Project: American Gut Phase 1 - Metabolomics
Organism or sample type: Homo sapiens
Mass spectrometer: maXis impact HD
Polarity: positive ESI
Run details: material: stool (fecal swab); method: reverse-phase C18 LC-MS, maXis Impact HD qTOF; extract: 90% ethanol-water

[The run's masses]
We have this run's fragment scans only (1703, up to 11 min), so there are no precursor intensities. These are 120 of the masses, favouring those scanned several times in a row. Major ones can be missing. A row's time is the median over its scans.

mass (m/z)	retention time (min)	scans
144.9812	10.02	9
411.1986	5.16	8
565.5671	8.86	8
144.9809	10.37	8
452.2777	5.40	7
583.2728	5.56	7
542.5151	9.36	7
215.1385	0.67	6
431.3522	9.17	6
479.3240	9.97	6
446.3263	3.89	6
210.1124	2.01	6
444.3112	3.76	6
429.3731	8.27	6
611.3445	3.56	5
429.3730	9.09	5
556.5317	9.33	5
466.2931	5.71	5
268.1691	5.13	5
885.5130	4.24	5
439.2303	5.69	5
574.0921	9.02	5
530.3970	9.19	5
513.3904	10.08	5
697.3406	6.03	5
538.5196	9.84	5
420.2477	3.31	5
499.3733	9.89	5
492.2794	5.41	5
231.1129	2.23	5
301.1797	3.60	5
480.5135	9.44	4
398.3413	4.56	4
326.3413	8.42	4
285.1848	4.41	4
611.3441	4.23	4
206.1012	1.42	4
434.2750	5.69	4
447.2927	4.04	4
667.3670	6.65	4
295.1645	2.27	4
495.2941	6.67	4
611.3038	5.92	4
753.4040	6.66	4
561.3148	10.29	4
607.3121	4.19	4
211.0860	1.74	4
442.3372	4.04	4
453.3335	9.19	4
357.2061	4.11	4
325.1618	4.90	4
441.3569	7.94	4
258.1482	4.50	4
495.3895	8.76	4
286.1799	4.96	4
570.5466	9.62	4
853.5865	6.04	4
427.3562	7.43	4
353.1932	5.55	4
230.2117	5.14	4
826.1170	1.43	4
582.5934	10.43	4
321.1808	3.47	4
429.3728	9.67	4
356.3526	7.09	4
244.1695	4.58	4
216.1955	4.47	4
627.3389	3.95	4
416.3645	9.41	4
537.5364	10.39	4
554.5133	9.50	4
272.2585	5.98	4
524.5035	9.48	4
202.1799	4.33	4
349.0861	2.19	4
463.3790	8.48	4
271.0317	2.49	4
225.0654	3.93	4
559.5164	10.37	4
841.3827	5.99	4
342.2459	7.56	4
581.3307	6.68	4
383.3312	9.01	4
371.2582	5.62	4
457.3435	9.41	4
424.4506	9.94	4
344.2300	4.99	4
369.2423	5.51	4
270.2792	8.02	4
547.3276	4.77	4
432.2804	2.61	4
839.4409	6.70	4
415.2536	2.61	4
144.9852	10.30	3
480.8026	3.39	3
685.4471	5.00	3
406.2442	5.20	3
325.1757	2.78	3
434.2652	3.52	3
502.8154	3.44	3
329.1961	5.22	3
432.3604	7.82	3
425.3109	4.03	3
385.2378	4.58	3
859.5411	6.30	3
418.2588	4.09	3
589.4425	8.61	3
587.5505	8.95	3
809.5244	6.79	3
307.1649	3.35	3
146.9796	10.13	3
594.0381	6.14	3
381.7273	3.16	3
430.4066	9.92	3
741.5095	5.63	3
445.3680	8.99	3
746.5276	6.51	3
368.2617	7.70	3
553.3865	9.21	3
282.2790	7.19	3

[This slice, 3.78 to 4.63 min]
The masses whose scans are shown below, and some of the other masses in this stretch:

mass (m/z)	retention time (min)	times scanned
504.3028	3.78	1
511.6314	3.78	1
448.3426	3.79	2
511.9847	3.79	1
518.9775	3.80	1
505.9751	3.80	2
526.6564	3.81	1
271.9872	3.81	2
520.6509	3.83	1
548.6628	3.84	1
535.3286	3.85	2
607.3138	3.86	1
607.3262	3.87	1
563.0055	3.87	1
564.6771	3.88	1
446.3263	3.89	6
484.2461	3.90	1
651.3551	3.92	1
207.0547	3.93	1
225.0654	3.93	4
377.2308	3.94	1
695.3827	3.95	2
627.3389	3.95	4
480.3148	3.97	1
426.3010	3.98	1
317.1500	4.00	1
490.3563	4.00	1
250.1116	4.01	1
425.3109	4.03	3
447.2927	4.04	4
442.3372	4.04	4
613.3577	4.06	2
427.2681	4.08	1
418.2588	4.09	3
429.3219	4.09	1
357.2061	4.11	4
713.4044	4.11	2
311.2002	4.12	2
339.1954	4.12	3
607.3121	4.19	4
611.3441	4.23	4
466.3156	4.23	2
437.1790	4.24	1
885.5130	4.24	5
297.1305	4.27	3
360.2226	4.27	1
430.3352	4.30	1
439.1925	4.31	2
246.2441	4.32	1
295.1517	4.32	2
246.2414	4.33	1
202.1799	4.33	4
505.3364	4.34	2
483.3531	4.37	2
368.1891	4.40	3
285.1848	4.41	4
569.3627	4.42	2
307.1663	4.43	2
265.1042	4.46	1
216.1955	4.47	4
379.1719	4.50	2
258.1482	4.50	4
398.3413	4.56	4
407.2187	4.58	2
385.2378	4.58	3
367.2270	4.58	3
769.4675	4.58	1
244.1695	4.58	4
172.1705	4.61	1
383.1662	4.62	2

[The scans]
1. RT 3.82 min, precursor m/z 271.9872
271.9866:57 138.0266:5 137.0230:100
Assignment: Tentative composition C11H8Cl2NO3+.

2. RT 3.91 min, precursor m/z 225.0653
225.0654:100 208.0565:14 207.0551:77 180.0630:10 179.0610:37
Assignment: Neutral formula C13H8N2O2 ([M+H]+); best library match phenazine-1-carboxylic acid, SMILES O=C(O)c1cccc2nc3ccccc3nc12. A positional isomer or stereoisomer could give the same spectrum.

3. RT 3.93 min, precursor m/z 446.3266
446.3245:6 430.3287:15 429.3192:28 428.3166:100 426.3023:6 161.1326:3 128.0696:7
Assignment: Ion formula C27H44NO4+; adduct and structure open.

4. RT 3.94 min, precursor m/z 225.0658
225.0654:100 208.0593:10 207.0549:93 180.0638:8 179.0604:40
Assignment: Fragment formulas: 207.0549 C13H7N2O+, 179.0604 C12H7N2+. phenazine-1-carboxylic acid, O=C(O)c1cccc2nc3ccccc3nc12; C13H8N2O2, [M+H]+. No standard was run. Class: Diazanaphthalenes.
Chance of each structure for C13H8N2O2 [M+H]+: 0.95 phenazine-1-carboxylic acid, O=C(O)c1cccc2nc3ccccc3nc12; 0.05 other

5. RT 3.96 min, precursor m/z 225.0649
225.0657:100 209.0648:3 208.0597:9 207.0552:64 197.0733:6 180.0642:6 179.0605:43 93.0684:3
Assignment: C13H8N2O2, seen as [M+H]+. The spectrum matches phenazine-1-carboxylic acid, O=C(O)c1cccc2nc3ccccc3nc12 (MSI level 2).

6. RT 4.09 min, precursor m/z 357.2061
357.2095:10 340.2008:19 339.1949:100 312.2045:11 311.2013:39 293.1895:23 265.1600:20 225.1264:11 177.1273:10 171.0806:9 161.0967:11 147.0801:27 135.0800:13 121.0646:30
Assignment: Ion formula C22H29O4+; adduct and structure open.

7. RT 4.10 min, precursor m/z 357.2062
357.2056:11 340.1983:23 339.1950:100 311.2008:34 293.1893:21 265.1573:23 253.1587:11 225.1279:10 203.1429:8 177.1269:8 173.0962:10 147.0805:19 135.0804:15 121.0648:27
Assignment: Ion formula C22H29O4+; adduct and structure open.

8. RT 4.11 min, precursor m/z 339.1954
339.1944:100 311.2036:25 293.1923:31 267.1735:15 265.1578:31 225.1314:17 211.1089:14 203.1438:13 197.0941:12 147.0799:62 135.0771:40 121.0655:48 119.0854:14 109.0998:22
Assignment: Ion formula C22H27O3+; adduct and structure open. This scan alone may not settle the call.

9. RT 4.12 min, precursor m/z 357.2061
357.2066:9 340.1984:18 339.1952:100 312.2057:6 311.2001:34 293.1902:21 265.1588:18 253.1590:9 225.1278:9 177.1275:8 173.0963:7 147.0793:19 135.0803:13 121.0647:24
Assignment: Ion formula C22H29O4+; adduct and structure open. Class: Steroids and steroid derivatives.

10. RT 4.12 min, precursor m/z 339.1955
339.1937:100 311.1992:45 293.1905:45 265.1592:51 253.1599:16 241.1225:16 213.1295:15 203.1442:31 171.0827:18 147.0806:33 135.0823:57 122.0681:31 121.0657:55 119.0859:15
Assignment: Ion formula C22H27O3+; adduct and structure open. This scan alone may not settle the call.

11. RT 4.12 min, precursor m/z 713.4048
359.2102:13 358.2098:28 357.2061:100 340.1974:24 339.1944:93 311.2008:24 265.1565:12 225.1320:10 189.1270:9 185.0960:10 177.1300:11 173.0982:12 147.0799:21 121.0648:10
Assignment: Ion formula C44H57O8+; adduct and structure open.

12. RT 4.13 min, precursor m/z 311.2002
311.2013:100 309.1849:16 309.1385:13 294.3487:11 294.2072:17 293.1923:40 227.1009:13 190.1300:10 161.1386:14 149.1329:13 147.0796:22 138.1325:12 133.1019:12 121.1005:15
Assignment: Tentative composition C21H27O2+. Possibly formed in the source.

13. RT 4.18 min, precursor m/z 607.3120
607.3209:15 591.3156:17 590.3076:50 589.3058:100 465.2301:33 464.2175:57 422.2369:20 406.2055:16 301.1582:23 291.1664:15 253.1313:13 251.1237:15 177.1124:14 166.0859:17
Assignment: Fragments: 464.2175 C26H30N3O5+, 301.1582 C22H21O+. Tentative composition C33H43N4O7+.

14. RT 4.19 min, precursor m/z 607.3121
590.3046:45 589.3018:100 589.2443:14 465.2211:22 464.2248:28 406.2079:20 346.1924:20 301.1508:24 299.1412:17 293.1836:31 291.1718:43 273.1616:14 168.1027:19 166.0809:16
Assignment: C33H43N4O7+; most likely C33H42N4O7 as [M+H]+. No structure assigned.

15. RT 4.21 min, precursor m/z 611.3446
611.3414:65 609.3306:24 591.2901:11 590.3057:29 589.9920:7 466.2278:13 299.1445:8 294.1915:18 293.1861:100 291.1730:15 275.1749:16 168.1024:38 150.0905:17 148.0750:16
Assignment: C33H47N4O7+; most likely C33H46N4O7 as [M+H]+. No structure assigned. This scan alone may not settle the call.

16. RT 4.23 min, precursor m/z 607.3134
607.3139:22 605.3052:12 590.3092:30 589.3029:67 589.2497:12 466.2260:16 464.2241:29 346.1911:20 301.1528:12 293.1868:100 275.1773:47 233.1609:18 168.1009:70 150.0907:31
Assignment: C33H43N4O7+; most likely C33H42N4O7 as [M+H]+. No structure assigned.

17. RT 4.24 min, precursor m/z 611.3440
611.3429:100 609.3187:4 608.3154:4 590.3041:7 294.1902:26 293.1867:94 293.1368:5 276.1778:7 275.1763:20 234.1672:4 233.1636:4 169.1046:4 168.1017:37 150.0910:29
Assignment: C33H47N4O7+; most likely C33H46N4O7 as [M+H]+. No structure assigned. This scan alone may not settle the call.

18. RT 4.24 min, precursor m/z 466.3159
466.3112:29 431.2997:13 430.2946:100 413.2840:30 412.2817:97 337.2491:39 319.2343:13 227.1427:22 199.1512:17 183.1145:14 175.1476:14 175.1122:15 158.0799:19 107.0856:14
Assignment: Assigned ions: 430.2946 C26H40NO4+, 227.1427 C16H19O+. Ion formula C26H44NO6+; adduct and structure open. Class: Steroids and steroid derivatives.
Chance of each structure for C26H43NO6 [M+H]+: 0.07 CC(CCC(=O)NCC(=O)O)C1CCC2C3(O)CCC4CC(O)CCC4(C)C3CC(O)C12C; 0.04 CC(CCC(=O)NCC(=O)O)C1CCC2C3CC(O)C4C(O)CCCC4(C)C3CC(O)C12C; 0.89 other

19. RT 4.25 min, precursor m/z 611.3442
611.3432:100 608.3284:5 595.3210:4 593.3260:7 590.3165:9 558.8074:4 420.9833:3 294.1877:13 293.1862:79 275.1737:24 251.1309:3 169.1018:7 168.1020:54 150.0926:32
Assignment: C33H47N4O7+; most likely C33H46N4O7 as [M+H]+. No structure assigned. Class: Tetrapyrroles and derivatives. This scan alone may not settle the call.

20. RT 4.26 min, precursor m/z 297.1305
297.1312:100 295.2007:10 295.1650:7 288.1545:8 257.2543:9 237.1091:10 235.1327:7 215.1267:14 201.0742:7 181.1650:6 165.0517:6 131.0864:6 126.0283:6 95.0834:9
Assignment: Ion formula C13H22NaO6+; adduct and structure open. This scan alone may not settle the call.

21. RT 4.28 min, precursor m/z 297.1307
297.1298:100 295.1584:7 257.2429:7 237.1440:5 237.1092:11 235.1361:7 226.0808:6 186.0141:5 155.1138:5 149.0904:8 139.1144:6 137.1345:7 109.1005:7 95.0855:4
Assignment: Tentative composition C13H22NaO6+.

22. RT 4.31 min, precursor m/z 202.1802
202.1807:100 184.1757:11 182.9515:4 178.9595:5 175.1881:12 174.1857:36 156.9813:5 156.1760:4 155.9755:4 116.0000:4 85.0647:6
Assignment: Assigned product ions: 174.1857 C10H24NO+, 85.0647 C5H9O+. Ion formula C11H24NO2+; adduct and structure open.

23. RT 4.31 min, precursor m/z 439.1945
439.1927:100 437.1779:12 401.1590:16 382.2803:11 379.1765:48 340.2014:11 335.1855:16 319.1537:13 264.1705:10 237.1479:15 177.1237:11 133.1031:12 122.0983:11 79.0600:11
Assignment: Tentative composition C20H32NaO9+. This scan alone may not settle the call.

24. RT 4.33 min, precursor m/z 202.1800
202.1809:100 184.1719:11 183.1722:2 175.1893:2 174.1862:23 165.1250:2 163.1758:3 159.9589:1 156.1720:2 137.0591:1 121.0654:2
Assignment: Ion formula C11H24NO2+; adduct and structure open. This scan alone may not settle the call.

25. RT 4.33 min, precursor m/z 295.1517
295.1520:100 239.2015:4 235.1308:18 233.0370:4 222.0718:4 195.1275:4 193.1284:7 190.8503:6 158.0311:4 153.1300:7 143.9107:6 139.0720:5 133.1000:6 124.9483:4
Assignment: Tentative composition C14H24NaO5+. This scan alone may not settle the call.

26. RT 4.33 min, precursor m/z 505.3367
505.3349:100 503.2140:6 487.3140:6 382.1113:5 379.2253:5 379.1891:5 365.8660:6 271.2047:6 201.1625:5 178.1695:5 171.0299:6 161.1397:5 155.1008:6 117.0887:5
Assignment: Tentative composition C24H50NaO9+. Another ion of the same compound would help confirm this.

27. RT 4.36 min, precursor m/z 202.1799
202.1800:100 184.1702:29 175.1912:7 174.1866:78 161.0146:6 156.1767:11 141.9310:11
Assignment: Ion formula C11H24NO2+; adduct and structure open. This scan alone may not settle the call.

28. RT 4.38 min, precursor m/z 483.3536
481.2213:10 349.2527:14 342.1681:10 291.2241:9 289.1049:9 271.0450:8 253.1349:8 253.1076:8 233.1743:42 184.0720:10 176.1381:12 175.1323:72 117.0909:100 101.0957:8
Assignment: Fragments: 233.1743 C12H25O4+, 175.1323 C9H19O3+, 117.0909 C6H13O2+, 101.0957 C6H13O+. [M+H]+ of C24H50O9, probably PPG (8), CC(O)COC(C)COC(C)COC(C)COC(C)COC(C)COC(C)COC(C)CO. Class: Organooxygen compounds.
Chance of each structure for C24H50O9 [M+H]+: 0.79 PPG (8), CC(O)COC(C)COC(C)COC(C)COC(C)COC(C)COC(C)COC(C)CO; 0.21 other

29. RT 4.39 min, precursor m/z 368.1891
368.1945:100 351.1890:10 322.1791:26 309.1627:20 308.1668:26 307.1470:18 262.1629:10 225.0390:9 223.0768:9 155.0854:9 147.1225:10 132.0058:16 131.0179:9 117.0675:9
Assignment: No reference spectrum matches. No formula scored well. Mass differences fit C2H4O2 to 308.1668. Small ions: 155.0854 C12H11+.

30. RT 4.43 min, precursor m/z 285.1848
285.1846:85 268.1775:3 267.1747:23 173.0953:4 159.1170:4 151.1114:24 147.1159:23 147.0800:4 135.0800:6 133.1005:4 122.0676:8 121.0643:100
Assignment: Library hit: Androsta-1,4-Dien-3,17-Dione; C19H24O2; [M+H]+; CC12C=CC(=O)C=C1CCC1C2CCC2(C)C(=O)CCC12.

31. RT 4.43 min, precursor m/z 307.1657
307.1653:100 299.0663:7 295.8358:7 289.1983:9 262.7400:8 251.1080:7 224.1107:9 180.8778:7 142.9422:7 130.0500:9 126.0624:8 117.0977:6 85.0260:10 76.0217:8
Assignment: Comes out with scan 30, and together they fit one molecule, C19H24O2, as [M+H]+ there and [M+Na]+ here. That would make the ion C19H24NaO2+.

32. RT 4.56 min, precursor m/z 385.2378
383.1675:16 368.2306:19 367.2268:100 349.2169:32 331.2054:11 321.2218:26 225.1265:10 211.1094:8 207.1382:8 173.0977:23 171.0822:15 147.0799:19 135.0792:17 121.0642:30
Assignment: Peaks explained: 367.2268 C24H31O3+, 349.2169 C24H29O2+, 121.0642 C8H9O+. Ion formula C24H33O4+; adduct and structure open.

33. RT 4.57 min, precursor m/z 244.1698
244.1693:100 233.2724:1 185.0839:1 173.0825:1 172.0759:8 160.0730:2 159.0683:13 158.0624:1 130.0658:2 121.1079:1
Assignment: Peaks explained: 172.0759 C11H10NO+, 130.0658 C9H8N+. HHQ, CCCCCCCc1cc(=O)c2ccccc2[nH]1; C16H21NO, [M+H]+. No standard was run.
Chance of each structure for C16H21NO [M+H]+: 0.99 HHQ, CCCCCCCc1cc(=O)c2ccccc2[nH]1; 0.01 other

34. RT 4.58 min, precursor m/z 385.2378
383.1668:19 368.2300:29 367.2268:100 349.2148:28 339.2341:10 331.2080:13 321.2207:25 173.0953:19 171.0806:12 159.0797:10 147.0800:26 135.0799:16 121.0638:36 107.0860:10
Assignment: Peaks explained: 367.2268 C24H31O3+, 349.2148 C24H29O2+, 121.0638 C8H9O+. C24H33O4+; most likely C24H32O4 as [M+H]+. No structure assigned.
Chance of each structure for C24H32O4 [M+H]+: 0.29 CC(CCC(=O)O)C1CCC2C3CCC4=CC(=O)C=CC4(C)C3CC(=O)C12C; 0.07 CC12C=CC(=O)C=C1CCC1C2CCC2(C)C1C1CCC1C2(O)CCC(=O)O; 0.64 other

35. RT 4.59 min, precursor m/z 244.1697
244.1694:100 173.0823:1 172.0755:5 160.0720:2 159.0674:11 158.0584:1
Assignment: HHQ, CCCCCCCc1cc(=O)c2ccccc2[nH]1; C16H21NO, [M+H]+. No standard was run. Class: Quinolines and derivatives.
Chance of each structure for C16H21NO [M+H]+: 1.00 HHQ, CCCCCCCc1cc(=O)c2ccccc2[nH]1; 0.00 other

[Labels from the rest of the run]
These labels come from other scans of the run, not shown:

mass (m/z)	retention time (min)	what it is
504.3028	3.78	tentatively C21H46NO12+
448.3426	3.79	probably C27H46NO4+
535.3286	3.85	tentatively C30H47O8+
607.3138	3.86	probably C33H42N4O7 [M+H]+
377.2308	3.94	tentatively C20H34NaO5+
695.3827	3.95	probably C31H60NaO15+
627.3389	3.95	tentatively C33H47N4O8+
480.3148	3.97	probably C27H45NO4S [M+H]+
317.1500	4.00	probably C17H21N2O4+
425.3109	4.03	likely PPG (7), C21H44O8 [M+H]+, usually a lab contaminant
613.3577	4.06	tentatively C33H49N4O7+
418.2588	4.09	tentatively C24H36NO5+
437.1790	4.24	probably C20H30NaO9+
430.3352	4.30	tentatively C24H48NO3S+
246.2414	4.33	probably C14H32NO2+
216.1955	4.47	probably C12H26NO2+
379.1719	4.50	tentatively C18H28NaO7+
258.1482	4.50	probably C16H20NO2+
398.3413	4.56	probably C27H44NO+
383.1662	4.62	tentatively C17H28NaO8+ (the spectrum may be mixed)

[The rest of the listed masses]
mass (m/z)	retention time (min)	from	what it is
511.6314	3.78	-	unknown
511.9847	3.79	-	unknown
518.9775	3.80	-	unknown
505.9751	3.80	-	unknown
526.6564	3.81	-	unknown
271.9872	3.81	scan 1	tentatively C11H8Cl2NO3+
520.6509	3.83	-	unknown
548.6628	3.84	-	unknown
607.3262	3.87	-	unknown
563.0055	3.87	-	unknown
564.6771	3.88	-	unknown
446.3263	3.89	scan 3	C27H44NO4+
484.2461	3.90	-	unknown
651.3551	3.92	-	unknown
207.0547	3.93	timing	probably [M+H-H2O]+ of the molecule that gives 225.0654 (putatively phenazine-1-carboxylic acid)
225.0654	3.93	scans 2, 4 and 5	putatively phenazine-1-carboxylic acid, C13H8N2O2 [M+H]+
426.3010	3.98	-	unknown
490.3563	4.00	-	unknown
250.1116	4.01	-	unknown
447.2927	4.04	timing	probably [M+Na]+ of the molecule that gives 425.3109 (likely PPG (7)), usually a lab contaminant
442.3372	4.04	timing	probably [M+NH4]+ of the molecule that gives 425.3109 (likely PPG (7)), usually a lab contaminant
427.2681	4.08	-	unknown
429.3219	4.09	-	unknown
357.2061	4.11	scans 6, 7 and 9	C22H29O4+
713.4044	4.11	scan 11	C44H57O8+
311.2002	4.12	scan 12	tentatively C21H27O2+
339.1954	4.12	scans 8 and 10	probably C22H27O3+
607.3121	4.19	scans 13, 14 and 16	probably C33H42N4O7 [M+H]+
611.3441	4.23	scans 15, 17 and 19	probably C33H46N4O7 [M+H]+
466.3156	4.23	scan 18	C26H44NO6+
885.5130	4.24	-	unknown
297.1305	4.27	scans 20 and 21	probably C13H22NaO6+
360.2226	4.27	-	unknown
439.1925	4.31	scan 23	tentatively C20H32NaO9+
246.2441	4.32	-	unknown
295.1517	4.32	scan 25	tentatively C14H24NaO5+
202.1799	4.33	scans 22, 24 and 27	probably C11H24NO2+
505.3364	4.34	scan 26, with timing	probably [M+Na]+ of the molecule that gives 483.3531 (likely PPG (8)), usually a lab contaminant
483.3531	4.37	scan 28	likely PPG (8), C24H50O9 [M+H]+, usually a lab contaminant
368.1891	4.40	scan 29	unknown
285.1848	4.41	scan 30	putatively Androsta-1,4-Dien-3,17-Dione, C19H24O2 [M+H]+
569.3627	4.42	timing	probably [2M+H]+ of the molecule that gives 285.1848 (putatively Androsta-1,4-Dien-3,17-Dione)
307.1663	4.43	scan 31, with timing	probably [M+Na]+ of the molecule that gives 285.1848 (putatively Androsta-1,4-Dien-3,17-Dione)
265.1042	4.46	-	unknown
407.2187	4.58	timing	probably [M+Na]+ of the molecule that gives 385.2378 (C24H32O4)
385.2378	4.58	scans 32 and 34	probably C24H32O4 [M+H]+
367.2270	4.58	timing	probably [M+H-H2O]+ of the molecule that gives 385.2378 (C24H32O4)
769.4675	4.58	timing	probably [2M+H]+ of the molecule that gives 385.2378 (C24H32O4)
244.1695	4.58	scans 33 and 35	HHQ, C16H21NO [M+H]+
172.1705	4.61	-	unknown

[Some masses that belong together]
- At 3.93 min, 2 masses probably come from one molecule, putatively phenazine-1-carboxylic acid (C13H8N2O2): 225.0654 [M+H]+ and 207.0547 [M+H-H2O]+.
- At 4.03 min, 3 masses probably come from one molecule, likely PPG (7) (C21H44O8), usually a lab contaminant: 425.3109 [M+H]+, 447.2927 [M+Na]+ and 442.3372 [M+NH4]+.
- At 4.37 min, 2 masses probably come from one molecule, likely PPG (8) (C24H50O9), usually a lab contaminant: 483.3531 [M+H]+ and 505.3364 [M+Na]+.
- At 4.41 min, 3 masses probably come from one molecule, putatively Androsta-1,4-Dien-3,17-Dione (C19H24O2): 285.1848 [M+H]+, 307.1663 [M+Na]+ and 569.3627 [2M+H]+.
- At 4.58 min, 4 masses probably come from one molecule, C24H32O4: 385.2378 [M+H]+, 407.2187 [M+Na]+, 367.2270 [M+H-H2O]+ and 769.4675 [2M+H]+.